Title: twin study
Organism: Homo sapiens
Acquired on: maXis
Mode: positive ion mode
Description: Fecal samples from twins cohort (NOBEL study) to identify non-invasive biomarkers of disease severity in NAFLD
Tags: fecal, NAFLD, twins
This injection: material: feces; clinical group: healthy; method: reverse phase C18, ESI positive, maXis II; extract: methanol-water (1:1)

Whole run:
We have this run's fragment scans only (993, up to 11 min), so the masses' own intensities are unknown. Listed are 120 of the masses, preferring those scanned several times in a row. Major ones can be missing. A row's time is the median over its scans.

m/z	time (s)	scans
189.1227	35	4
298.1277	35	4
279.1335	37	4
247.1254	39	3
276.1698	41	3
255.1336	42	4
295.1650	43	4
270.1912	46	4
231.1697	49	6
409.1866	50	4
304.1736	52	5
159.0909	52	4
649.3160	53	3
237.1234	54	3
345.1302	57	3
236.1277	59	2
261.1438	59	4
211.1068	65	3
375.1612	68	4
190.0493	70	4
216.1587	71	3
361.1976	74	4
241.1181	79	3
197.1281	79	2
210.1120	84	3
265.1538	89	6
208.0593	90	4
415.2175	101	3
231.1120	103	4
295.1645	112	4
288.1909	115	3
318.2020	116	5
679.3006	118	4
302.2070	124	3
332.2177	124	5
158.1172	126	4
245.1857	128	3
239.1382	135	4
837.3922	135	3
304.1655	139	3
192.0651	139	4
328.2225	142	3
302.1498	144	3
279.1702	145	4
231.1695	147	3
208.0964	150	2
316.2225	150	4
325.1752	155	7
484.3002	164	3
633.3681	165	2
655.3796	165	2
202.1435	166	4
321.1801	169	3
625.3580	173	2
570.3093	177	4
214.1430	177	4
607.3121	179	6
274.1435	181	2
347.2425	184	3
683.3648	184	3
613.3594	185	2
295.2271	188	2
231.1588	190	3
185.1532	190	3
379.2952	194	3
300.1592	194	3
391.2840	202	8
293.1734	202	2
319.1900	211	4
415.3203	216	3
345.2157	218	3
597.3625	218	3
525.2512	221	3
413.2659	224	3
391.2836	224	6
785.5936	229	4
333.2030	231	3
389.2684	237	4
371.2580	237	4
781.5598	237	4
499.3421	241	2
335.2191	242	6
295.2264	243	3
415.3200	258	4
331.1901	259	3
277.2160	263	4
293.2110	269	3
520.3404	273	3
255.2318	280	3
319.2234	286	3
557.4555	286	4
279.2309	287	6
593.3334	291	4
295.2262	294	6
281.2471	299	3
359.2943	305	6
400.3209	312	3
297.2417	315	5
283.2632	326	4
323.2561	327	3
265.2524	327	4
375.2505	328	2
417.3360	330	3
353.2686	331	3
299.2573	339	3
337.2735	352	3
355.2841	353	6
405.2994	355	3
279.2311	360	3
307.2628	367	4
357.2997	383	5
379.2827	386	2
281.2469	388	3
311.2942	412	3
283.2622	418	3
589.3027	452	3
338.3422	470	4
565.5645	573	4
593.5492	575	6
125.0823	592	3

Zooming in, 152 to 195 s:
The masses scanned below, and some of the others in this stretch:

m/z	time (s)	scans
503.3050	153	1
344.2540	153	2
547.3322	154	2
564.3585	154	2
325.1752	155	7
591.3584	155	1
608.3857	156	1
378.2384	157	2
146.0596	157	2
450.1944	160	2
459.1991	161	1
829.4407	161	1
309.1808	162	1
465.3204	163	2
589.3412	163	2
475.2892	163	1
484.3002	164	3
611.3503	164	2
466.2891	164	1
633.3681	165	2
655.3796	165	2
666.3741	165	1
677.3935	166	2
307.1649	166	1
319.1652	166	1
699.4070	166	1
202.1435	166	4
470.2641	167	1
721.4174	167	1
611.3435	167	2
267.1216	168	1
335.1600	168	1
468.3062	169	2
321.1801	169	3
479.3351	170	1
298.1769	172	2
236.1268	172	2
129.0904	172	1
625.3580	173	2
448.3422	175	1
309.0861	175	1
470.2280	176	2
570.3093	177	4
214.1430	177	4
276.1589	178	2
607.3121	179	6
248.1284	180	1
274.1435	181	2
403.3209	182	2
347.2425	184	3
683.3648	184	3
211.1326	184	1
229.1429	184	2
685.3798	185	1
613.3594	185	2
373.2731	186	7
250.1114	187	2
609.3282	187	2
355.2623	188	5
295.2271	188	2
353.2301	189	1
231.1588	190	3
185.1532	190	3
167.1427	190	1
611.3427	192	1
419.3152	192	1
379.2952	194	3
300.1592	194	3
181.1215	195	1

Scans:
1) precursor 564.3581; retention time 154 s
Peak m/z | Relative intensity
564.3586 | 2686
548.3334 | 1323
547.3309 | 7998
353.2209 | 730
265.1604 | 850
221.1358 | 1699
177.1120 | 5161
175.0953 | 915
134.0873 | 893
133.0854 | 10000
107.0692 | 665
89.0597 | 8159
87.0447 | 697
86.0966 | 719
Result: Assigned ions: 133.0854 C6H13O3+, 89.0597 C4H9O2+. Ion formula C24H54NO13+; adduct and structure open.

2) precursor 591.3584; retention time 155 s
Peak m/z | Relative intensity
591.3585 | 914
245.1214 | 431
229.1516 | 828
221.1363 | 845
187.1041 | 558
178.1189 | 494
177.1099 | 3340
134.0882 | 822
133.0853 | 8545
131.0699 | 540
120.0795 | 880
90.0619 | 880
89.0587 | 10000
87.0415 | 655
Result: Likely HO-PEG13-OH, OCCOCCOCCOCCOCCOCCOCCOCCOCCOCCOCCOCCOCCO (C26H54O14, [M+H]+). A better scan would help confirm this.
Chance of each structure for C26H54O14 [M+H]+:
  HO-PEG13-OH, OCCOCCOCCOCCOCCOCCOCCOCCOCCOCCOCCOCCOCCO: 0.76
  something else: 0.24

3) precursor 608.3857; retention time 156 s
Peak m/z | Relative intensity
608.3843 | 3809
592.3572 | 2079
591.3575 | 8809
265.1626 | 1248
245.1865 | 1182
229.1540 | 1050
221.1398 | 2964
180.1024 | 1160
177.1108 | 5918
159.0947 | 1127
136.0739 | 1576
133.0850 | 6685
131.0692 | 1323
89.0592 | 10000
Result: Elutes with scan 2, and the two masses fit one molecule, C26H54O14, as [M+H]+ there and [M+NH4]+ here. So this ion is probably C26H58NO14+.

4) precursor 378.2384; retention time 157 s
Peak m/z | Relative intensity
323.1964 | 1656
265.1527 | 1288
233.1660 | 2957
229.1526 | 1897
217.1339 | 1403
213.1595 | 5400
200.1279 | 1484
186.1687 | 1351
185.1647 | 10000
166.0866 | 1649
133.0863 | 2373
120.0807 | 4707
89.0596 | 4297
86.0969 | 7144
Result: [M+H]+ of C20H31N3O4; a weak lead is Val-Leu-Phe, CC(C)CC(NC(=O)C(N)C(C)C)C(=O)NC(Cc1ccccc1)C(=O)O or something close to it.

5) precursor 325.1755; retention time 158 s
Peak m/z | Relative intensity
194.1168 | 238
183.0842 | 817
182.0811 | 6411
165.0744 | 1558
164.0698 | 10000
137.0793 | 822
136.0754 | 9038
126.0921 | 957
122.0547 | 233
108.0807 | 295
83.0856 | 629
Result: Tentative composition C16H25N2O5+. A better scan would help confirm this.

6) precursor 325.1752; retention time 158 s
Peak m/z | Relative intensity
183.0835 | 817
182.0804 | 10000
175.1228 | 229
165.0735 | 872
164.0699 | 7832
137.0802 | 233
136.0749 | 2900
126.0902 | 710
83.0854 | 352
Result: Tentative composition C16H25N2O5+. A better scan would help confirm this.

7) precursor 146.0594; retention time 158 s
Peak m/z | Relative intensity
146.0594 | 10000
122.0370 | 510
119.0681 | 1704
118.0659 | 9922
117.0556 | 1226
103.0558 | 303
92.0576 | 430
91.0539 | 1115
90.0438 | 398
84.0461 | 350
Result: Tentative composition C9H8NO+. A better scan would help confirm this.

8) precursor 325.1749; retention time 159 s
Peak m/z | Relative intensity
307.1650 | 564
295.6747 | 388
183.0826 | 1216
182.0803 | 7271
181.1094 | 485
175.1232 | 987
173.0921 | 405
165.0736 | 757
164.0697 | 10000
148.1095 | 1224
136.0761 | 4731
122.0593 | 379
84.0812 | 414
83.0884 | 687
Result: Tentative composition C16H25N2O5+. A better scan would help confirm this.

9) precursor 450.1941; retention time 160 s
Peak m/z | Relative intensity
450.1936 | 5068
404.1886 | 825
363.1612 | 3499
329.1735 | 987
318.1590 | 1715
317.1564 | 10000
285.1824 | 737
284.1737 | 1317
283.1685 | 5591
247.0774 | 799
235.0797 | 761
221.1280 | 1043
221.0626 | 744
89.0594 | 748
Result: Assigned product ions: 363.1612 C20H27O4S+, 317.1564 C19H25O2S+, 283.1685 C19H23O2+. Ion formula C23H32NO6S+; adduct and structure open.

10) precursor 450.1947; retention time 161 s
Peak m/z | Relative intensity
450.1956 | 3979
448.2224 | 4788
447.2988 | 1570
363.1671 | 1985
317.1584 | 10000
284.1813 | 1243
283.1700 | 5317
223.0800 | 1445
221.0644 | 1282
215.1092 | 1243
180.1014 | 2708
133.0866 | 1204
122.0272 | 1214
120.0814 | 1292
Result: Ion formula C23H32NO6S+; adduct and structure open. A better scan would help confirm this.

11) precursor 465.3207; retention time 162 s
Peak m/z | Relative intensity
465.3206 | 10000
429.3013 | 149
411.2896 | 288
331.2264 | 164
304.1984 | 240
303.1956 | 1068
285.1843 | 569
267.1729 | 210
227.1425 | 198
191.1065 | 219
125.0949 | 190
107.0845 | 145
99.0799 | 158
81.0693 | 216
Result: Mass differences fit 2 H2O to 429.3013, 3 H2O to 411.2896. Ion C27H45O6+, likely [M+H]+ of C27H44O6; structure open. Class: Steroids and steroid derivatives.
Chance of each structure for C27H44O6 [M+H]+:
  CC(C)(O)CCC(O)C(C)(O)C1CCC2C3=CC(=O)C4CC(O)C(O)CC4(C)C3CCC21C: 0.14
  Ecdysone, CC(C(O)CCC(C)(C)O)C1CCC2(O)C3=CC(=O)C4CC(O)C(O)CC4(C)C3CCC12C: 0.05
  2-Deoxy-20-hydroxyecdysone, CC(C)(O)CCC(O)C(C)(O)C1CCC2(O)C3=CC(=O)C4CC(O)CCC4(C)C3CCC12C: 0.03
  something else: 0.78

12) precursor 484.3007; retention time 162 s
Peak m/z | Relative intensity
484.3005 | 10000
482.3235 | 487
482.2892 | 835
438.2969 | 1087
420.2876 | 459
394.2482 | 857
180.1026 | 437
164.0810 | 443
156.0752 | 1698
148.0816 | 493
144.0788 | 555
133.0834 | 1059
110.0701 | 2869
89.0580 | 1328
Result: Mass differences fit CH2O2 to 438.2969. Tentative composition C24H42N3O7+. This spectrum alone may not be enough to confirm it.

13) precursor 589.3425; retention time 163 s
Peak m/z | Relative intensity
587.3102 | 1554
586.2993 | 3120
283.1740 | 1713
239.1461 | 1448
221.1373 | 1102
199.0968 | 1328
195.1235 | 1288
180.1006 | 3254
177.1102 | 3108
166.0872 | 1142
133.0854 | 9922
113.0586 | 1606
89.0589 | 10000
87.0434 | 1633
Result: By mass alone: 89.0589 C4H9O2+, 87.0434 C4H7O2+. Possible markers: 89.0589 (polyethylene glycol unit). No confident formula. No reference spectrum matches.

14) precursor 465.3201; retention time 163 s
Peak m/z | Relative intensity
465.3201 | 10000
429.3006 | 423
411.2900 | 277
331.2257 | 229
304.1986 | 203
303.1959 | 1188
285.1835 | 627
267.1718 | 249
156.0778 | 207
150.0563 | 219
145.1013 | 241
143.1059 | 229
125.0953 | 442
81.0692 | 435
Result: Mass differences fit 2 H2O to 429.3006, 3 H2O to 411.2900. Fragments: 303.1959 C19H27O3+, 125.0953 C8H13O+. Ion C27H45O6+, likely [M+H]+ of C27H44O6; structure open.
Chance of each structure for C27H44O6 [M+H]+:
  CC(C)(O)CCC(O)C(C)(O)C1CCC2C3=CC(=O)C4CC(O)C(O)CC4(C)C3CCC21C: 0.14
  Ecdysone, CC(C(O)CCC(C)(C)O)C1CCC2(O)C3=CC(=O)C4CC(O)C(O)CC4(C)C3CCC12C: 0.05
  2-Deoxy-20-hydroxyecdysone, CC(C)(O)CCC(O)C(C)(O)C1CCC2(O)C3=CC(=O)C4CC(O)CCC4(C)C3CCC12C: 0.03
  something else: 0.78

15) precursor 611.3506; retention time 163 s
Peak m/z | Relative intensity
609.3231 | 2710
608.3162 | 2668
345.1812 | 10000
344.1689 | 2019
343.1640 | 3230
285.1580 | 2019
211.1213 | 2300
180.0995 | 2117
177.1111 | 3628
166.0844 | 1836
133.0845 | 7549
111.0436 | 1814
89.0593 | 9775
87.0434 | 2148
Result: Tentative composition C34H52NaO8+. A better scan would help confirm this.

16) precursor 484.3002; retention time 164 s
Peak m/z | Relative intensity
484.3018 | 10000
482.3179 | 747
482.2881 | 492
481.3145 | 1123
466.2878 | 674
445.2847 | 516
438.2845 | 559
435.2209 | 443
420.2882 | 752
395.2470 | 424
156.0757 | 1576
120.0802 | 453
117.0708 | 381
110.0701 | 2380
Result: Mass differences fit H2O to 466.2878. By mass alone: 156.0757 C6H10N3O2+, 120.0802 C8H10N+, 110.0701 C5H8N3+. Possible markers: 120.0802 (phenylalanine immonium), 110.0701 (histidine immonium). No confident formula. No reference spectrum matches.

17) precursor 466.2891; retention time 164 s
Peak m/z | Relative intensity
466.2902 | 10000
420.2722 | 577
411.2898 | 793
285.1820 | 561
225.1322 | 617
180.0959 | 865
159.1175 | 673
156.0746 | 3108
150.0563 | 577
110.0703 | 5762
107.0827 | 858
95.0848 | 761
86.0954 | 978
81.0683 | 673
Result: By mass alone: 110.0703 C5H8N3+, 95.0848 C7H11+, 86.0954 C5H12N+. Possible markers: 110.0703 (histidine immonium), 86.0954 (leucine or isoleucine immonium). No confident formula. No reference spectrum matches.

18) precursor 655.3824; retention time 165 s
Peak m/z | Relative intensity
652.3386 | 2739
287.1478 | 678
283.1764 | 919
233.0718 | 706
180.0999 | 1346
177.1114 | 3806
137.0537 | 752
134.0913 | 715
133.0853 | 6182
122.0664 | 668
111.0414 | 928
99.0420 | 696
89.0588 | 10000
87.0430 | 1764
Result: By mass alone: 89.0588 C4H9O2+, 87.0430 C4H7O2+. Possible markers: 89.0588 (polyethylene glycol unit). No confident formula. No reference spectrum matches.

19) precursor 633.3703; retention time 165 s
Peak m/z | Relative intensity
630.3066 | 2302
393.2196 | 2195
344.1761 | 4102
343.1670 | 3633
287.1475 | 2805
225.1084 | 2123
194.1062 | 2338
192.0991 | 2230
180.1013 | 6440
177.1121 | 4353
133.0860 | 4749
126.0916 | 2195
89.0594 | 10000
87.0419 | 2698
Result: By mass alone: 133.0860 C6H13O3+, 126.0916 C7H12NO+, 89.0594 C4H9O2+. Possible markers: 133.0860 (polyethylene glycol unit), 89.0594 (polyethylene glycol unit). No confident formula. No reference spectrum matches.

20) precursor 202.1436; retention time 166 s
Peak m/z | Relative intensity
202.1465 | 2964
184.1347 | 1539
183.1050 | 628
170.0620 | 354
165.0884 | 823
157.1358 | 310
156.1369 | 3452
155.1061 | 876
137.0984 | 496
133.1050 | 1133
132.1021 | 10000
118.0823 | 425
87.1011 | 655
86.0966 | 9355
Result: Mass differences fit CH2O2 to 156.1369. Ion C10H20NO3+, likely [M+H]+ of C10H19NO3; structure open. Class: Carboxylic acids and derivatives. A better scan would help confirm this.

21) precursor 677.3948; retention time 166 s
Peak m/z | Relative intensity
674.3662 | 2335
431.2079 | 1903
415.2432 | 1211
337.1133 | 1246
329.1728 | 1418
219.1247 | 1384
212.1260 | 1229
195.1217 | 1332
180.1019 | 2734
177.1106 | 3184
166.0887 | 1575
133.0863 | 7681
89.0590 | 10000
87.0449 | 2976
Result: By mass alone: 133.0863 C6H13O3+, 89.0590 C4H9O2+. Possible markers: 133.0863 (polyethylene glycol unit), 89.0590 (polyethylene glycol unit). No confident formula. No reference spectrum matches.

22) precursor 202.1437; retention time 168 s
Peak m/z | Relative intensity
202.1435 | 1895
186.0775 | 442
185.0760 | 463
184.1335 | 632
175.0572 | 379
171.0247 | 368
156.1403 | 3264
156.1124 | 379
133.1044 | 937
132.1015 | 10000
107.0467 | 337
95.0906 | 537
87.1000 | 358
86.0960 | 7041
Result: Ion C10H20NO3+, likely [M+H]+ of C10H19NO3; structure open. Class: Carboxylic acids and derivatives. A better scan would help confirm this.

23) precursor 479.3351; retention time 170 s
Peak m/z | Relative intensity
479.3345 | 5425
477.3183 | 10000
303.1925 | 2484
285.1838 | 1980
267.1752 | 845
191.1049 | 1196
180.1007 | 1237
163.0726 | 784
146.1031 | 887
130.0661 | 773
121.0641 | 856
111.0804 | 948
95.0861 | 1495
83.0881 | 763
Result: By mass alone: 111.0804 C7H11O+, 95.0861 C7H11+. No confident formula. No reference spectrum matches.

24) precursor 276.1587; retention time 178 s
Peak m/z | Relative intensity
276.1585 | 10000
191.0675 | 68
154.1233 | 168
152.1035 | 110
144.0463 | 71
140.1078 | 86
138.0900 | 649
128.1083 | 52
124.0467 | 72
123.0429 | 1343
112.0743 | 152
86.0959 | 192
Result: Assigned ions: 138.0900 C8H12NO+, 123.0429 C7H7O2+, 112.0743 C6H10NO+, 86.0959 C5H12N+. Ion C16H22NO3+, likely [M+H]+ of C16H21NO3; structure open.
Chance of each structure for C16H21NO3 [M+H]+:
  O=C(C=CCCc1ccc(O)c(O)c1)N1CCCCC1 (in silico): 0.18
  something else: 0.82

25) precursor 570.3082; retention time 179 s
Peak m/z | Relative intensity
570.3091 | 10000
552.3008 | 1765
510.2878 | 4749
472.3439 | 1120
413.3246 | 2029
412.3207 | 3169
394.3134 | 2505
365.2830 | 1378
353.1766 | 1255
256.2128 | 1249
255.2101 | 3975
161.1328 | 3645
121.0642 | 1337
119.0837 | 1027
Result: Assigned ions: 510.2878 C27H44NO6S+, 255.2101 C19H27+. Ion C29H48NO8S+, likely [M+H]+ of C29H47NO8S; structure open.

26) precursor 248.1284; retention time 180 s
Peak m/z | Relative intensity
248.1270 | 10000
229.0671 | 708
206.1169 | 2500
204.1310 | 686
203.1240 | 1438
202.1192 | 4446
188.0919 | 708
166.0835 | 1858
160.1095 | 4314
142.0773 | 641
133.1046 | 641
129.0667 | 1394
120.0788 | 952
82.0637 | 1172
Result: Mass differences fit C2H2O to 206.1169. Tentative composition C14H18NO3+.

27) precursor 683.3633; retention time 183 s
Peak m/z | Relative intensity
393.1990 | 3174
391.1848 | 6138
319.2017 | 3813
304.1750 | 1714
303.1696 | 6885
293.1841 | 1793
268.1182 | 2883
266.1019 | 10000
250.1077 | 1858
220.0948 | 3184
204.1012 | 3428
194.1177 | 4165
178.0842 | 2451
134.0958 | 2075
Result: By mass alone: 134.0958 C9H12N+. No confident formula. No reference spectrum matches.

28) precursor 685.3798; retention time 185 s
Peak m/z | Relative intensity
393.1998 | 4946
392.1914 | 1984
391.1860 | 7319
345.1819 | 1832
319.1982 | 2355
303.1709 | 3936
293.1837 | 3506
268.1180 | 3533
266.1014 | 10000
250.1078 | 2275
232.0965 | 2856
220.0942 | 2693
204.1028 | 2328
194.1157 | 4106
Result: No confident formula. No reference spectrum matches.

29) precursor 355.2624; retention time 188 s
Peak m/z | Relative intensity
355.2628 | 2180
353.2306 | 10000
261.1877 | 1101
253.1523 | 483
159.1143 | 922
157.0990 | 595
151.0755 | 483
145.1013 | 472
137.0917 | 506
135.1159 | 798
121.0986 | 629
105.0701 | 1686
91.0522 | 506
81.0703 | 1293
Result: Assigned ions: 105.0701 C8H9+, 81.0703 C6H9+. Tentative composition C24H35O2+. Some main peaks are unassigned, so the spectrum may be mixed.

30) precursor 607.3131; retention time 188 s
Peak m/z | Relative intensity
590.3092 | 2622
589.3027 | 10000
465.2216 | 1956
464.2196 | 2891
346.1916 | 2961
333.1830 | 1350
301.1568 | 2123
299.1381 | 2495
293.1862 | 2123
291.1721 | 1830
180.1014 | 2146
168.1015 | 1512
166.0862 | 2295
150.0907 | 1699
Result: Peaks explained: 589.3027 C33H41N4O6+, 464.2196 C31H30NO3+, 299.1381 C17H19N2O3+. Ion C33H43N4O7+, likely [M+H]+ of C33H42N4O7; structure open.

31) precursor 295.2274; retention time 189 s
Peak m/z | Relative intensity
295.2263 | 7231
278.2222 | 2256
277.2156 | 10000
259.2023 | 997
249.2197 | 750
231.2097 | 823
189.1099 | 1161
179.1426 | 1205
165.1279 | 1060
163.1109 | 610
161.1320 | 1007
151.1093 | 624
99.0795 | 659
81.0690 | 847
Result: Assigned ions: 277.2156 C18H29O2+, 179.1426 C12H19O+. Ion formula C18H31O3+; adduct and structure open.

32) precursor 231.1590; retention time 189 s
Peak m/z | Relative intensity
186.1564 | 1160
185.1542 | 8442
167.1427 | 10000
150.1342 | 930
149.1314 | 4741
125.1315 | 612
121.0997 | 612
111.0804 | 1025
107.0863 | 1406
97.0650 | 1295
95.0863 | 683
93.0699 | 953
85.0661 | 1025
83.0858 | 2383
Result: Peaks explained: 167.1427 C11H19O+, 149.1314 C11H17+. Ion C12H23O4+, likely [M+H]+ of C12H22O4; structure open.

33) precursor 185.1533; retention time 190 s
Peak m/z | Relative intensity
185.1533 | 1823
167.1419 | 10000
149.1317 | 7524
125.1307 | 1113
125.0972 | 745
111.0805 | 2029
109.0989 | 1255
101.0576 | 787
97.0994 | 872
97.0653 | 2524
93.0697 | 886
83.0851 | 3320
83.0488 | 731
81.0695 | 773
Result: Mass differences fit H2O to 167.1419, 2 H2O to 149.1317. Fragments: 167.1419 C11H19O+, 149.1317 C11H17+, 83.0851 C6H11+. [M+H]+ of C11H20O2; probably delta-Undecalactone, CCCCCCC1CCCC(=O)O1 or a near isomer.
Chance of each structure:
  delta-Undecalactone, CCCCCCC1CCCC(=O)O1 as [M+H]+: 0.12
  3S-hydroxy-undecanoic acid, CCCCCCCCC(O)CC(=O)O as [M+H-H2O]+: 0.05
  gamma-Undecalactone, CCCCCCCC1CCC(=O)O1 as [M+H]+: 0.05
  CCCCCCC1(C)CCC(=O)O1 as [M+H]+: 0.04
  something else: 0.74

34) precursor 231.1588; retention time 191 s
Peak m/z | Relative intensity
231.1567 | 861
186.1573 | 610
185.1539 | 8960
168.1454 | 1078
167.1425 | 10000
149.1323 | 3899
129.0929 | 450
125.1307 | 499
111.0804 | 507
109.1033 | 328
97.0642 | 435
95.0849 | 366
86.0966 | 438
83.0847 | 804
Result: Fragments: 185.1539 C11H21O2+, 167.1425 C11H19O+. Ion C12H23O4+, likely [M+H]+ of C12H22O4; structure open.
Chance of each structure for C12H22O4 [M+H]+:
  Dodecanedioic acid, O=C(O)CCCCCCCCCCC(=O)O: 0.38
  something else: 0.62

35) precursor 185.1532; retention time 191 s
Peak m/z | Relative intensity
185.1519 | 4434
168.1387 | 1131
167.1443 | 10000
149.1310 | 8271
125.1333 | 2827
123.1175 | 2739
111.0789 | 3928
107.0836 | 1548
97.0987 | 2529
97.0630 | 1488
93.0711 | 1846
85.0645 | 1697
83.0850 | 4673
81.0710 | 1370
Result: Mass differences fit 2 H2O to 149.1310. Ion formula C11H21O2+; adduct and structure open. A better scan would help confirm this.

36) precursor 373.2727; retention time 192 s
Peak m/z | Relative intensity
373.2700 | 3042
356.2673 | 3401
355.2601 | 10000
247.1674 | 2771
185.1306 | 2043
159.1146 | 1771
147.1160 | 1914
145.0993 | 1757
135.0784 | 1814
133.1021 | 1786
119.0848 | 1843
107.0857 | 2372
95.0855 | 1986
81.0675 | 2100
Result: Assigned product ions: 355.2601 C24H35O2+, 247.1674 C16H23O2+, 107.0857 C8H11+. Ion formula C24H37O3+; adduct and structure open. Class: Steroids and steroid derivatives.

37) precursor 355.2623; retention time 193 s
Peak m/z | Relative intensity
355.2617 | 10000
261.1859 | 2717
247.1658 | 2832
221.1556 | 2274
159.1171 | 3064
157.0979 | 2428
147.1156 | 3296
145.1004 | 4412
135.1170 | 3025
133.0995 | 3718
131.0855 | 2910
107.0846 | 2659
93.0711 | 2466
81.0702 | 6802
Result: Fragments: 159.1171 C12H15+, 147.1156 C11H15+, 145.1004 C11H13+, 81.0702 C6H9+. Ion formula C24H35O2+; adduct and structure open. May be an in-source fragment.

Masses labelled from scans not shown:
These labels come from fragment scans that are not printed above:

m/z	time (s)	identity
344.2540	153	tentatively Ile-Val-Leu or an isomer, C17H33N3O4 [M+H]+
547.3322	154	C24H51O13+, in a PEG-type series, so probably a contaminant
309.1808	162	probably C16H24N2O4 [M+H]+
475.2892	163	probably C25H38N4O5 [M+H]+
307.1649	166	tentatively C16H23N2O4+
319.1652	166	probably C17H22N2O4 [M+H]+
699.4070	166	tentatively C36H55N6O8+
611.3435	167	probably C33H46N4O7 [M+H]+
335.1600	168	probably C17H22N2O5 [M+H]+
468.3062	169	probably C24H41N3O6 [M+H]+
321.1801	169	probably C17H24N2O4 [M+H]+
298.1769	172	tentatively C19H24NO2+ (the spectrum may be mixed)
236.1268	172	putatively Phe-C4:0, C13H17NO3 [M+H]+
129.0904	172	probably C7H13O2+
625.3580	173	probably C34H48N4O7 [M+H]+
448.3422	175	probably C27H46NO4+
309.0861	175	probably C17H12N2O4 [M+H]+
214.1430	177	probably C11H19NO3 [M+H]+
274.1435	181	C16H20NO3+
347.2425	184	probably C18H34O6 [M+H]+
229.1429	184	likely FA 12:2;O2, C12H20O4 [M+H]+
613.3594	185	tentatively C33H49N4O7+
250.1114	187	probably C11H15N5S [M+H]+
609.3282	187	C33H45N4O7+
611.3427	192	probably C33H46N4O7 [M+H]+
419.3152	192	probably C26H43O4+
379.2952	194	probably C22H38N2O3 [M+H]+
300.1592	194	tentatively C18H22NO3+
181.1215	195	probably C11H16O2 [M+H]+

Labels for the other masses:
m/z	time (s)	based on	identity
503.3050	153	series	probably an ethoxylated polymer, in a series with steps of C2H4O
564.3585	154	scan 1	C24H54NO13+
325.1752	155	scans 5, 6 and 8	tentatively C16H25N2O5+
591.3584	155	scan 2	likely HO-PEG13-OH, C26H54O14 [M+H]+, usually a lab contaminant
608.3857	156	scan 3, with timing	probably [M+NH4]+ of the molecule that gives 591.3584 (likely HO-PEG13-OH), usually a lab contaminant
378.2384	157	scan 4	tentatively Val-Leu-Phe or an isomer, C20H31N3O4 [M+H]+
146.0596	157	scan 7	tentatively C9H8NO+
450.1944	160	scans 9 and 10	C23H32NO6S+
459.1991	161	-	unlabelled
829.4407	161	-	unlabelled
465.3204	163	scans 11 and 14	probably C27H44O6 [M+H]+
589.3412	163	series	probably an ethoxylated polymer, in a series with steps of C2H4O
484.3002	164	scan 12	tentatively C24H42N3O7+
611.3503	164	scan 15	tentatively C34H52NaO8+, in a PEG-type series, so probably a contaminant
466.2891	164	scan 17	unlabelled
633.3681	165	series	probably an ethoxylated polymer, in a series with steps of C2H4O
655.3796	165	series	probably an ethoxylated polymer, in a series with steps of C2H4O
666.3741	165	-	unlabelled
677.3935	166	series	probably an ethoxylated polymer, in a series with steps of C2H4O
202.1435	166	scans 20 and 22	probably C10H19NO3 [M+H]+
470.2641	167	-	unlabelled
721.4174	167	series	probably an ethoxylated polymer, in a series with steps of C2H4O
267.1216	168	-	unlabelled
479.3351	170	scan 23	unlabelled
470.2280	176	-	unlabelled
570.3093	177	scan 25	probably C29H47NO8S [M+H]+
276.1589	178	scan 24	probably C16H21NO3 [M+H]+
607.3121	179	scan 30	probably C33H42N4O7 [M+H]+
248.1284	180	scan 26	tentatively C14H18NO3+
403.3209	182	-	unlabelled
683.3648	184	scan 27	unlabelled
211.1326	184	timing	probably [M+H-H2O]+ of the molecule that gives 229.1429 (likely FA 12:2;O2)
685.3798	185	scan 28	unlabelled
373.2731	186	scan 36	C24H37O3+
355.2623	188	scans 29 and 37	tentatively C24H35O2+ (the spectrum may be mixed)
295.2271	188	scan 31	C18H31O3+
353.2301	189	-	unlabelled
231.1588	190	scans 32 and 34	probably C12H22O4 [M+H]+
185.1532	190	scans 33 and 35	likely delta-Undecalactone or an isomer, C11H20O2 [M+H]+
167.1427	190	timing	probably [M+H-H2O]+ of the molecule that gives 185.1532 (likely delta-Undecalactone or an isomer)

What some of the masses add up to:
- At 155 s, 2 masses probably come from one molecule, likely HO-PEG13-OH (C26H54O14), usually a lab contaminant: 591.3584 [M+H]+ and 608.3857 [M+NH4]+.
- At 184 s, 2 masses probably come from one molecule, likely FA 12:2;O2 (C12H20O4): 229.1429 [M+H]+ and 211.1326 [M+H-H2O]+.
- At 190 s, 2 masses probably come from one molecule, likely delta-Undecalactone or an isomer (C11H20O2): 185.1532 [M+H]+ and 167.1427 [M+H-H2O]+.